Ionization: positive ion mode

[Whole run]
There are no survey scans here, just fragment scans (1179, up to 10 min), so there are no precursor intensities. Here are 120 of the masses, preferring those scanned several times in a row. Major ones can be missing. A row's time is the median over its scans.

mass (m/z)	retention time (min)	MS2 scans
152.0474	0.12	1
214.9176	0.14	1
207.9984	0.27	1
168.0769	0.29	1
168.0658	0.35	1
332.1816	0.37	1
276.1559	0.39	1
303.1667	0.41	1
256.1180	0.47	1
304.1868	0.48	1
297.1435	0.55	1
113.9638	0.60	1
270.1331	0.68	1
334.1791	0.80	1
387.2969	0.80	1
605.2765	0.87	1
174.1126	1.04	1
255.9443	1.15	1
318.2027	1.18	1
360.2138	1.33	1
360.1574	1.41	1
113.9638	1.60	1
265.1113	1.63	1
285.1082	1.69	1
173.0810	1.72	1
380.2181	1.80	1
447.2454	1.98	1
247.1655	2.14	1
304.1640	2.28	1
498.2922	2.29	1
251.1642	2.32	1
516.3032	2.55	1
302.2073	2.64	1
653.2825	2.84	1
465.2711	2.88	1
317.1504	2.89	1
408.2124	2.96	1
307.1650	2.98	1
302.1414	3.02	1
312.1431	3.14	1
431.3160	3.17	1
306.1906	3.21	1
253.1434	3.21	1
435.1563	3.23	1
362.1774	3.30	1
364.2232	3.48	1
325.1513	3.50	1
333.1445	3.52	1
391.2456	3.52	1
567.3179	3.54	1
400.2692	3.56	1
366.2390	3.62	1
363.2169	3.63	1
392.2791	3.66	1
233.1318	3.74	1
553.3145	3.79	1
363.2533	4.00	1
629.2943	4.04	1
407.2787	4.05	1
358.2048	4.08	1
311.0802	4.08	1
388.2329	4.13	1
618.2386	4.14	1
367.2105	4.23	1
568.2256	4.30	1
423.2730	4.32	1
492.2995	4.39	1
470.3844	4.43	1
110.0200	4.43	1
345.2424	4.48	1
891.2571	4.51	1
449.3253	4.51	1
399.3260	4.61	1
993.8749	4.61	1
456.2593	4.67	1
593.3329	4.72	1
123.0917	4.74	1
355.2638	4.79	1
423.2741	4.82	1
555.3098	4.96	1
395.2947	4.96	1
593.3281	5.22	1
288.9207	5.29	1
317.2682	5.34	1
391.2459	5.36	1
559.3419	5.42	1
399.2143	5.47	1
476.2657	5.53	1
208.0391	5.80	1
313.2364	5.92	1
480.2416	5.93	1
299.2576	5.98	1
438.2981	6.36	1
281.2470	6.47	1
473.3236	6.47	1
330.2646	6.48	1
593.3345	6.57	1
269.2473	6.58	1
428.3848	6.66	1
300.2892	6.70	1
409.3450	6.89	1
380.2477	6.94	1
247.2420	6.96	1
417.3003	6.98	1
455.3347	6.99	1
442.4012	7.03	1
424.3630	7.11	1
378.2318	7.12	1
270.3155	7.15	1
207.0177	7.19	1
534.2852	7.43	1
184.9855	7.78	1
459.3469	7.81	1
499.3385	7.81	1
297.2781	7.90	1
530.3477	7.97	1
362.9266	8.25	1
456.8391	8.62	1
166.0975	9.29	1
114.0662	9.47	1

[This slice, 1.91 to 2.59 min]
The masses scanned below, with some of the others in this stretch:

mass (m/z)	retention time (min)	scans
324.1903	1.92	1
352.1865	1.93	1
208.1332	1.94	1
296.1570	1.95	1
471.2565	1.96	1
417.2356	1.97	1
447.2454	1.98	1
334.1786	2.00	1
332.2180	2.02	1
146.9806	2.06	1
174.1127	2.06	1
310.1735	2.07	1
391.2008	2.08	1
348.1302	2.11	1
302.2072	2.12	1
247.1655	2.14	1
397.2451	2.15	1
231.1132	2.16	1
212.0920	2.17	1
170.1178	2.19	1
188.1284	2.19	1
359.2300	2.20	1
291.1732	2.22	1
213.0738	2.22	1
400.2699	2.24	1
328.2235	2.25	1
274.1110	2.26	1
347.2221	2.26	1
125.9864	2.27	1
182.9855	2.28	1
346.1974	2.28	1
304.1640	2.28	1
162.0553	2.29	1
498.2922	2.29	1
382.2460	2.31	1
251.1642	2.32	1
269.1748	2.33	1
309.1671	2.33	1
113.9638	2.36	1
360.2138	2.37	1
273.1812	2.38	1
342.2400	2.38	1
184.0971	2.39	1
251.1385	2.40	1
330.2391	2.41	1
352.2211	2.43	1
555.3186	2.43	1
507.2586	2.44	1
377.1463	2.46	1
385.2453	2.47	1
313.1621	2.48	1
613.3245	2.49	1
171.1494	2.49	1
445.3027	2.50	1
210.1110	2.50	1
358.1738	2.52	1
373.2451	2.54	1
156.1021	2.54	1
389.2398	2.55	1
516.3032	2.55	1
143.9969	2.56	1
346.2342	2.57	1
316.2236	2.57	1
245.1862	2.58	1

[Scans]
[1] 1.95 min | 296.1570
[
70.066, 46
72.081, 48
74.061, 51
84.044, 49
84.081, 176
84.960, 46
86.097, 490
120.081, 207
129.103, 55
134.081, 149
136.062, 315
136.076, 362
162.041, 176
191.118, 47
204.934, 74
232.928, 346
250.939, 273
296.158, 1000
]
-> Ion C12H23N3NaO4+, likely [M+Na]+ of C12H23N3O4; structure open. Another ion of the same compound would help confirm this.

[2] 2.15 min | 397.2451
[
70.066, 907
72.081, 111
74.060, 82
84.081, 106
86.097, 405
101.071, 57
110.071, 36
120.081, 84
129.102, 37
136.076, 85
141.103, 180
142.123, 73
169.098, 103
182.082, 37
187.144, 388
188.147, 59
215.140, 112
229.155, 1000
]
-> Ion C19H33N4O5+, likely [M+H]+ of C19H32N4O5; structure open. Class: Polypeptides.
Possible structures for C19H32N4O5 [M+H]+ (probability):
  CCC(C)C(NC(=O)C1CCCN1C(=O)C(C)NC(=O)C1CCCN1)C(=O)O (in silico) (0.09)
  CC(C)CC(NC(=O)C1CCCN1C(=O)C(C)NC(=O)C1CCCN1)C(=O)O (in silico) (0.03)
  something else (0.88)

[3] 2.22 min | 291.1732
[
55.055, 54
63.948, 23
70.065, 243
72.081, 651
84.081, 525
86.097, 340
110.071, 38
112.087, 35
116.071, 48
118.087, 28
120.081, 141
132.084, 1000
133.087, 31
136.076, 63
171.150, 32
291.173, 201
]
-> Ion C13H27N2O3S+, likely [M+H]+ of C13H26N2O3S; structure open. Class: Carboxylic acids and derivatives.

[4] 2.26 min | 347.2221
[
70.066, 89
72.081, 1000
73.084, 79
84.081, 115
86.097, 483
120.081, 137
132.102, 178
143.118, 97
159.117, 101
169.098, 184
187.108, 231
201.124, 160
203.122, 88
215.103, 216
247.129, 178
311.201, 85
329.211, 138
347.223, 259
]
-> Small ions: 132.102 C6H14NO2+, 120.081 C8H10N+, 86.097 C5H12N+, 84.081 C5H10N+, 72.081 C4H10N+.

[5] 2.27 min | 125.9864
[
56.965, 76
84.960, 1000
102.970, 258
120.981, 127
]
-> Probably not a sample metabolite as such: calcium adduct ion, CaC3H4NO2+.

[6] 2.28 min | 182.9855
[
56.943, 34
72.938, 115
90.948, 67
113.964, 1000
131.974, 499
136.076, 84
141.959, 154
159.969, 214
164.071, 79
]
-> Likely inorganic or metal-containing ion.

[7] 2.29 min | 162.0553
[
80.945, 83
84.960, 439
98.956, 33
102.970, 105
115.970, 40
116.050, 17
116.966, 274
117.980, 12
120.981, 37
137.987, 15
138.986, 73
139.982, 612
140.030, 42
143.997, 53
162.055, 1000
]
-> Probably not a sample metabolite as such: magnesium adduct ion, MgC3H12N3OS+.

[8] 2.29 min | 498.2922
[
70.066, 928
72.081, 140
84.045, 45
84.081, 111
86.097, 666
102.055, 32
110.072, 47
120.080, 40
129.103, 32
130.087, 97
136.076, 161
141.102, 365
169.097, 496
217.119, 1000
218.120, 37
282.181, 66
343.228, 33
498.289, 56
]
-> Ion C23H40N5O7+, likely [M+H]+ of C23H39N5O7; structure open.

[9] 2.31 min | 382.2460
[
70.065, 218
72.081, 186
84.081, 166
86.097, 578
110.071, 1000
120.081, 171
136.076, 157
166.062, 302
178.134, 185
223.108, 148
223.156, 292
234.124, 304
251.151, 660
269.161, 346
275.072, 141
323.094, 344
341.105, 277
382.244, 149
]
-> Assigned ions: 251.151 C12H19N4O2+, 110.071 C5H8N3+. [M+H]+ of C18H31N5O4; a weak lead is CCC(C)C(N)C(=O)NC(Cc1cnc[nH]1)C(=O)NC(CC(C)C)C(=O)O or something close to it.

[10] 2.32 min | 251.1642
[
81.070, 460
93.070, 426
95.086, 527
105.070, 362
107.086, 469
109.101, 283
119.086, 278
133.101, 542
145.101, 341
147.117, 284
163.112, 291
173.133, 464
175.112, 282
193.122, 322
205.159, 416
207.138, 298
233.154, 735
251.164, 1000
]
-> Precursor loses H2O to 233.154, CH2O2 to 205.159. Small ions: 173.133 C13H17+, 133.101 C10H13+, 107.086 C8H11+, 95.086 C7H11+, 81.070 C6H9+.

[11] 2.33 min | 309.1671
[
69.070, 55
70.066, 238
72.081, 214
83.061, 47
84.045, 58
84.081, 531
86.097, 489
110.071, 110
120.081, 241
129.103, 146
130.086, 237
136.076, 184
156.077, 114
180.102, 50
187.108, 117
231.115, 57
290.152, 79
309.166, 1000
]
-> Small ions: 130.086 C6H12NO2+, 120.081 C8H10N+, 86.097 C5H12N+, 84.081 C5H10N+, 70.066 C4H8N+. Candidate ion formulas, none certain: C13H21N6O3+, score 0.72; C12H25N2O7+, score 0.09. Top candidate: [M+H]+ of C13H20N6O3.

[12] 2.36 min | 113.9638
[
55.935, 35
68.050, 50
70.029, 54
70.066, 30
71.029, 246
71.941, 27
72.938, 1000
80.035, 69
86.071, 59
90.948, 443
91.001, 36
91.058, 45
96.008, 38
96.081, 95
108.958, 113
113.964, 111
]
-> Probably not a sample metabolite as such: iron adduct ion, FeC2H4NO+.

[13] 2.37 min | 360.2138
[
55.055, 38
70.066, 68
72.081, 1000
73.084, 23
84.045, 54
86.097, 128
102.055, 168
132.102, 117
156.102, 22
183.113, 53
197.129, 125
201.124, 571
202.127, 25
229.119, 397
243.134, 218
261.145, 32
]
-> Ion C16H30N3O6+, likely [M+H]+ of C16H29N3O6; structure open.
Possible structures for C16H29N3O6 [M+H]+ (probability):
  Val-Glu-Ile, CCC(C)C(NC(=O)C(CCC(=O)O)NC(=O)C(N)C(C)C)C(=O)O (0.07)
  Glu-Val-Ile, CCC(C)C(NC(=O)C(NC(=O)C(N)CCC(=O)O)C(C)C)C(=O)O (0.03)
  something else (0.90)

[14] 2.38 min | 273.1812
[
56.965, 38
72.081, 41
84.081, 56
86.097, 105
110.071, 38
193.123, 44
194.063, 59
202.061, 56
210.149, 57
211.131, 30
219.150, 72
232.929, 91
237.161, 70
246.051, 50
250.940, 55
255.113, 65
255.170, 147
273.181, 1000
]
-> Precursor loses H2O to 255.170, 2 H2O to 237.161, 3 H2O to 219.150. Tentative composition C13H25N2O4+. A better scan would help confirm this.

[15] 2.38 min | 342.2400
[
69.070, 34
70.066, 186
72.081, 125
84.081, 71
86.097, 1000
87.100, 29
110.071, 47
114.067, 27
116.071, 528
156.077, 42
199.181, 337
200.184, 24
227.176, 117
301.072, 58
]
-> [M+H]+ of C17H31N3O4; a weak lead is Ile-Ile-Pro, CCC(C)C(N)C(=O)NC(C(=O)N1CCCC1C(=O)O)C(C)CC or something close to it.
Possible structures for C17H31N3O4 [M+H]+ (probability):
  Ile-Ile-Pro, CCC(C)C(N)C(=O)NC(C(=O)N1CCCC1C(=O)O)C(C)CC (0.25)
  Ile-Leu-Pro, CCC(C)C(N)C(=O)NC(CC(C)C)C(=O)N1CCCC1C(=O)O (0.08)
  Leu-Ile-Pro, CCC(C)C(NC(=O)C(N)CC(C)C)C(=O)N1CCCC1C(=O)O (0.05)
  Leu-Leu-Pro, CC(C)CC(N)C(=O)NC(CC(C)C)C(=O)N1CCCC1C(=O)O (0.05)
  something else (0.57)

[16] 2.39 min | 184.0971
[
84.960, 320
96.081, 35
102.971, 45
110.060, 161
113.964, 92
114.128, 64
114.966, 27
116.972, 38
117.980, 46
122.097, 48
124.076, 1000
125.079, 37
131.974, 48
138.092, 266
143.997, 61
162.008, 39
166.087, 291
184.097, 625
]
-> Precursor loses H2O to 166.087, CH2O2 to 138.092, C2H4O2 to 124.076. Tentative composition C9H14NO3+. A better scan would help confirm this.
Possible structures for C9H13NO3 [M+H]+ (probability):
  O=C(O)CNC(=O)C=C1CCCC1 (in silico) (0.06)
  3,4,5,6-Tetrahydrohippurate, O=C(O)CNC(=O)C1=CCCCC1 (0.04)
  something else (0.90)

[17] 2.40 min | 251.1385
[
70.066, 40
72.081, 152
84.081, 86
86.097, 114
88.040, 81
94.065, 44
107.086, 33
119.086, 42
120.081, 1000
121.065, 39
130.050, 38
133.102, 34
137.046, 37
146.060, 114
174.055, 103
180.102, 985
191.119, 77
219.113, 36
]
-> Peaks explained: 180.102 C10H14NO2+, 174.055 C10H8NO2+, 146.060 C9H8NO+, 120.081 C8H10N+, 86.097 C5H12N+, 72.081 C4H10N+. [M+H]+ of C13H18N2O3; a weak lead is COC(=O)C(Cc1ccccc1)NC(=O)C(C)N or something close to it.

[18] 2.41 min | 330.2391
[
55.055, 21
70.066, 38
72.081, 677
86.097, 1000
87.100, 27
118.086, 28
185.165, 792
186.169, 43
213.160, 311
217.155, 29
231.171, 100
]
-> Fragment formulas: 231.171 C11H23N2O3+, 213.160 C11H21N2O2+, 185.165 C10H21N2O+, 86.097 C5H12N+, 72.081 C4H10N+. Ion C16H32N3O4+, likely [M+H]+ of C16H31N3O4; structure open.
Possible structures for C16H31N3O4 [M+H]+ (probability):
  Leu-Val-Val, CC(C)CC(N)C(=O)NC(C(=O)NC(C(=O)O)C(C)C)C(C)C (0.11)
  Ile-Val-Val, CCC(C)C(N)C(=O)NC(C(=O)NC(C(=O)O)C(C)C)C(C)C (0.05)
  Val-Ile-Val, CCC(C)C(NC(=O)C(N)C(C)C)C(=O)NC(C(=O)O)C(C)C (0.05)
  Val-Leu-Val, CC(C)CC(NC(=O)C(N)C(C)C)C(=O)NC(C(=O)O)C(C)C (0.03)
  something else (0.76)

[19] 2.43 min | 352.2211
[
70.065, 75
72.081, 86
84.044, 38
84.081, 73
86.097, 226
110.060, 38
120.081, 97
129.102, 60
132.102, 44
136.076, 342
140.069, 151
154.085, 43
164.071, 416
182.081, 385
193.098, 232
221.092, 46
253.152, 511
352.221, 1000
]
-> Appears at about the same time as scan 18, and the two masses fit one molecule, C16H31N3O4, as [M+H]+ there and [M+Na]+ here. That would make the ion C16H31N3NaO4+.

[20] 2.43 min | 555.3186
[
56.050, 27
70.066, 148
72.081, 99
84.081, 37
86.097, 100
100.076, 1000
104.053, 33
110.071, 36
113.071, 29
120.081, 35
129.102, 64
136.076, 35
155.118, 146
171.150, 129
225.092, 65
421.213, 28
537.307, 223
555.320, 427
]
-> Precursor loses H2O to 537.307. Ion C30H43N4O6+, likely [M+H]+ of C30H42N4O6; structure open. A better scan would help confirm this.

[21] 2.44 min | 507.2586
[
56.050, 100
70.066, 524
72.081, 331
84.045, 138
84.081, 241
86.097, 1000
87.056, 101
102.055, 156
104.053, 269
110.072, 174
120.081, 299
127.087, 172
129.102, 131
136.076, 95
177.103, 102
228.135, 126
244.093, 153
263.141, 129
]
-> Small ions: 120.081 C8H10N+, 86.097 C5H12N+, 84.081 C5H10N+, 72.081 C4H10N+, 70.066 C4H8N+.

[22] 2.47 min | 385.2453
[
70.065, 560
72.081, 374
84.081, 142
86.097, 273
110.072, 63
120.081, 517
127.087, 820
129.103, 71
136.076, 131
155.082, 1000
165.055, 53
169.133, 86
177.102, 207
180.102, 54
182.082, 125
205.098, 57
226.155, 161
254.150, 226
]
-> Ion C18H33N4O5+, likely [M+H]+ of C18H32N4O5; structure open. A better scan would help confirm this.
Possible structures for C18H32N4O5 [M+H]+ (probability):
  CCC(C)C(NC(=O)C1CCCN1C(=O)CN)C(=O)NC(C(=O)O)C(C)C (in silico) (0.11)
  CC(C)CC(NC(=O)C1CCCN1C(=O)CN)C(=O)NC(C(=O)O)C(C)C (in silico) (0.03)
  something else (0.86)

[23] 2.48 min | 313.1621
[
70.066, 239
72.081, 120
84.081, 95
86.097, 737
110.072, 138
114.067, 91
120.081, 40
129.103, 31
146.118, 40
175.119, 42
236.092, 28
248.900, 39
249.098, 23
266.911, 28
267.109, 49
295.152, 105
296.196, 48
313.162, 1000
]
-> Precursor loses H2O to 295.152. Small ions: 146.118 C7H16NO2+, 86.097 C5H12N+, 84.081 C5H10N+, 72.081 C4H10N+, 70.066 C4H8N+.

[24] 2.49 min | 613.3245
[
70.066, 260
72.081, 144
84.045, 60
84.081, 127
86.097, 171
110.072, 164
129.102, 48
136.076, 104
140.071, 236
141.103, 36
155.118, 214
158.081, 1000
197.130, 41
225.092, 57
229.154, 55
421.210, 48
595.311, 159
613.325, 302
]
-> Tentative composition C30H50N2O9P+. Another ion of the same compound would help confirm this.

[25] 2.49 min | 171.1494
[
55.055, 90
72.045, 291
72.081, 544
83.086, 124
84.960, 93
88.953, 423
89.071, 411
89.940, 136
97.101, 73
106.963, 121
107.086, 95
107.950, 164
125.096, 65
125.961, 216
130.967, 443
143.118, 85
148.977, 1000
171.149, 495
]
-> The ion is C9H19N2O+. A better scan would help confirm this. Much of the strong signal is not assigned to this ion.

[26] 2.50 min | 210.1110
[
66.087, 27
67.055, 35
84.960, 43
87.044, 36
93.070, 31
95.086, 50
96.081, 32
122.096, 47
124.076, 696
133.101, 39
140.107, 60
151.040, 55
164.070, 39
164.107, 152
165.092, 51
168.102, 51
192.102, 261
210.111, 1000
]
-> Small ions: 164.107 C10H14NO+, 140.107 C8H14NO+, 133.101 C10H13+, 122.096 C8H12N+, 95.086 C7H11+.

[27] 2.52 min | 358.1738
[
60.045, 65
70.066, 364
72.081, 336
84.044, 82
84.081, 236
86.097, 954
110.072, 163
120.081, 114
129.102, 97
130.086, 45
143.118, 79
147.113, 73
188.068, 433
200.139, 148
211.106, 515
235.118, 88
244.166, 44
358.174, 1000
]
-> Assigned ions: 211.106 C8H16N2NaO3+, 188.068 C9H11NNaO2+, 86.097 C5H12N+, 84.081 C5H10N+, 72.081 C4H10N+, 70.066 C4H8N+. Tentative composition C17H25N3NaO4+.

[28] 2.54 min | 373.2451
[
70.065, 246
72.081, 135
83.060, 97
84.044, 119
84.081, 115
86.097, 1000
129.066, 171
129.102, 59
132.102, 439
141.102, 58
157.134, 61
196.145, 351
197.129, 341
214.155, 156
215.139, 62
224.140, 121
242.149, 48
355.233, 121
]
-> Peaks explained: 197.129 C10H17N2O2+, 196.145 C10H18N3O+, 132.102 C6H14NO2+, 129.066 C5H9N2O2+, 86.097 C5H12N+, 70.065 C4H8N+. Ion C17H33N4O5+, likely [M+H]+ of C17H32N4O5; structure open.
Possible structures for C17H32N4O5 [M+H]+ (probability):
  Gln-Ile-Leu, CCC(C)C(NC(=O)C(N)CCC(N)=O)C(=O)NC(CC(C)C)C(=O)O (0.08)
  Gln-Leu-Ile, CCC(C)C(NC(=O)C(CC(C)C)NC(=O)C(N)CCC(N)=O)C(=O)O (0.05)
  Gln-Leu-Leu, CC(C)CC(NC(=O)C(CC(C)C)NC(=O)C(N)CCC(N)=O)C(=O)O (0.05)
  something else (0.82)

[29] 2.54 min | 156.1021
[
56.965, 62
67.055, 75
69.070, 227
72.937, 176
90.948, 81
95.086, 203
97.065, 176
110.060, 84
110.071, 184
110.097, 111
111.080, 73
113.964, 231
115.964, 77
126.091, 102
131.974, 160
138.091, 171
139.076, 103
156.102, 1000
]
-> Precursor loses NH3 to 139.076, H2O to 138.091, CH2O to 126.091, CH2O2 to 110.097. Peaks explained: 95.086 C7H11+, 69.070 C5H9+. Ion C8H14NO2+, likely [M+H]+ of C8H13NO2; structure open.

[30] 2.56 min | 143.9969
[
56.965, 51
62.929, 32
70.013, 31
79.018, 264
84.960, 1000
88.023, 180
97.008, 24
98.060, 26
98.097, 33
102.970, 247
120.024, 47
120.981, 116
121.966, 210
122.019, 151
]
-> Likely inorganic or metal-containing ion.

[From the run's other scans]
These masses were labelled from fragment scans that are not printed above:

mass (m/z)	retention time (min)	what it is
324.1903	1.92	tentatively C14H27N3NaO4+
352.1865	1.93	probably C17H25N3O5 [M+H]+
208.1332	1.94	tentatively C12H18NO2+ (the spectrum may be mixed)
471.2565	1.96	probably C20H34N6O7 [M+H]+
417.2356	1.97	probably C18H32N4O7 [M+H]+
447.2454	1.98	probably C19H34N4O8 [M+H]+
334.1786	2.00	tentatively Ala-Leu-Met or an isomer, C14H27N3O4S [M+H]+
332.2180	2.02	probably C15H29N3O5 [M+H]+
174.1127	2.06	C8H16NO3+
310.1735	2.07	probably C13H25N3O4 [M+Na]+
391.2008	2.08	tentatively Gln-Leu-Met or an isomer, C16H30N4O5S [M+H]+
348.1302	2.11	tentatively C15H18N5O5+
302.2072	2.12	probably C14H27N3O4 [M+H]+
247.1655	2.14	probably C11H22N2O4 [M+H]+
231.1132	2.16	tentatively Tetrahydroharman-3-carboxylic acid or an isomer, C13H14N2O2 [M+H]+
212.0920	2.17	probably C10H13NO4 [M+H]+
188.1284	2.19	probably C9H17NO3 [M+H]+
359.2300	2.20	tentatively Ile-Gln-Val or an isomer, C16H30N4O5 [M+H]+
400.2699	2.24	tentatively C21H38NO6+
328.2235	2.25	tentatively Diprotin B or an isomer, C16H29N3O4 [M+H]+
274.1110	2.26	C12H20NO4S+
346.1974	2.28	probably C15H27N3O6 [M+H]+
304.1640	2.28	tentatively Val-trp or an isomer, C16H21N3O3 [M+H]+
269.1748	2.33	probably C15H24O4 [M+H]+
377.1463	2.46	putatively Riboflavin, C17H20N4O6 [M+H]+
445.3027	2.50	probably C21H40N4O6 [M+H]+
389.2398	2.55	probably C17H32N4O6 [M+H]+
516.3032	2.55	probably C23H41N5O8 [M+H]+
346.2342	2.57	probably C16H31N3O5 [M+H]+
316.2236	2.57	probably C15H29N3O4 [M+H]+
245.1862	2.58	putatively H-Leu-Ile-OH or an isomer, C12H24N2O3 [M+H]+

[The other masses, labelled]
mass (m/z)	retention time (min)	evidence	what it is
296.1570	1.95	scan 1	probably C12H23N3O4 [M+Na]+
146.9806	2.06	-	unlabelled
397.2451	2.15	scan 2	probably C19H32N4O5 [M+H]+
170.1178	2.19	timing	probably [M+H-H2O]+ of the molecule that gives 188.1284 (C9H17NO3)
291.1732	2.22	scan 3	probably C13H26N2O3S [M+H]+
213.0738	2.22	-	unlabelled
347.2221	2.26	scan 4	unlabelled
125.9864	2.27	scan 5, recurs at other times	probably a calcium adduct ion (perhaps background, or a peak's tail)
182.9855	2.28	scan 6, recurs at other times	probably an inorganic or metal-containing ion (perhaps background, or a peak's tail)
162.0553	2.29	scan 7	probably a magnesium adduct ion
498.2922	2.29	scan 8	probably C23H39N5O7 [M+H]+
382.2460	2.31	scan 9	tentatively CCC(C)C(N)C(=O)NC(Cc1cnc[nH]1)C(=O)NC(CC(C)C)C(=O)O or an isomer, C18H31N5O4 [M+H]+
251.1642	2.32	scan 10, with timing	probably [M+H-H2O]+ of the molecule that gives 269.1748 (C15H24O4)
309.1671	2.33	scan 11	unlabelled
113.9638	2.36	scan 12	probably an iron adduct ion
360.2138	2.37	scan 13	probably C16H29N3O6 [M+H]+
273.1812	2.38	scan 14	tentatively C13H25N2O4+
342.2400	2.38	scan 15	tentatively Ile-Ile-Pro or an isomer, C17H31N3O4 [M+H]+
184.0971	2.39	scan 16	tentatively C9H14NO3+
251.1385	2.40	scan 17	tentatively COC(=O)C(Cc1ccccc1)NC(=O)C(C)N or an isomer, C13H18N2O3 [M+H]+
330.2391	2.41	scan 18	probably C16H31N3O4 [M+H]+
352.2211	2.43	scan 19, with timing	probably [M+Na]+ of the molecule that gives 330.2391 (C16H31N3O4)
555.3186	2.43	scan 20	probably C30H42N4O6 [M+H]+
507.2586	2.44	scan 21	unlabelled
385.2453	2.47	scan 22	probably C18H32N4O5 [M+H]+
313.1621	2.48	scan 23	unlabelled
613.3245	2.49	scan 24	tentatively C30H50N2O9P+
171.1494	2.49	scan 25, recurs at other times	probably C9H19N2O+ (the spectrum may be mixed) (perhaps background, or a peak's tail)
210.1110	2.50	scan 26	unlabelled
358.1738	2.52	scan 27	tentatively C17H25N3NaO4+
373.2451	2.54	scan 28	probably C17H32N4O5 [M+H]+
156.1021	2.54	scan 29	probably C8H13NO2 [M+H]+
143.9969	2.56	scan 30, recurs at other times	probably an inorganic or metal-containing ion (perhaps background, or a peak's tail)

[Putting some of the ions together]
- At 2.19 min, 2 masses probably come from one molecule, C9H17NO3: 188.1284 [M+H]+ and 170.1178 [M+H-H2O]+.
- At 2.33 min, 2 masses probably come from one molecule, C15H24O4: 269.1748 [M+H]+ and 251.1642 [M+H-H2O]+.
- At 2.41 min, 2 masses probably come from one molecule, C16H31N3O4: 330.2391 [M+H]+ and 352.2211 [M+Na]+.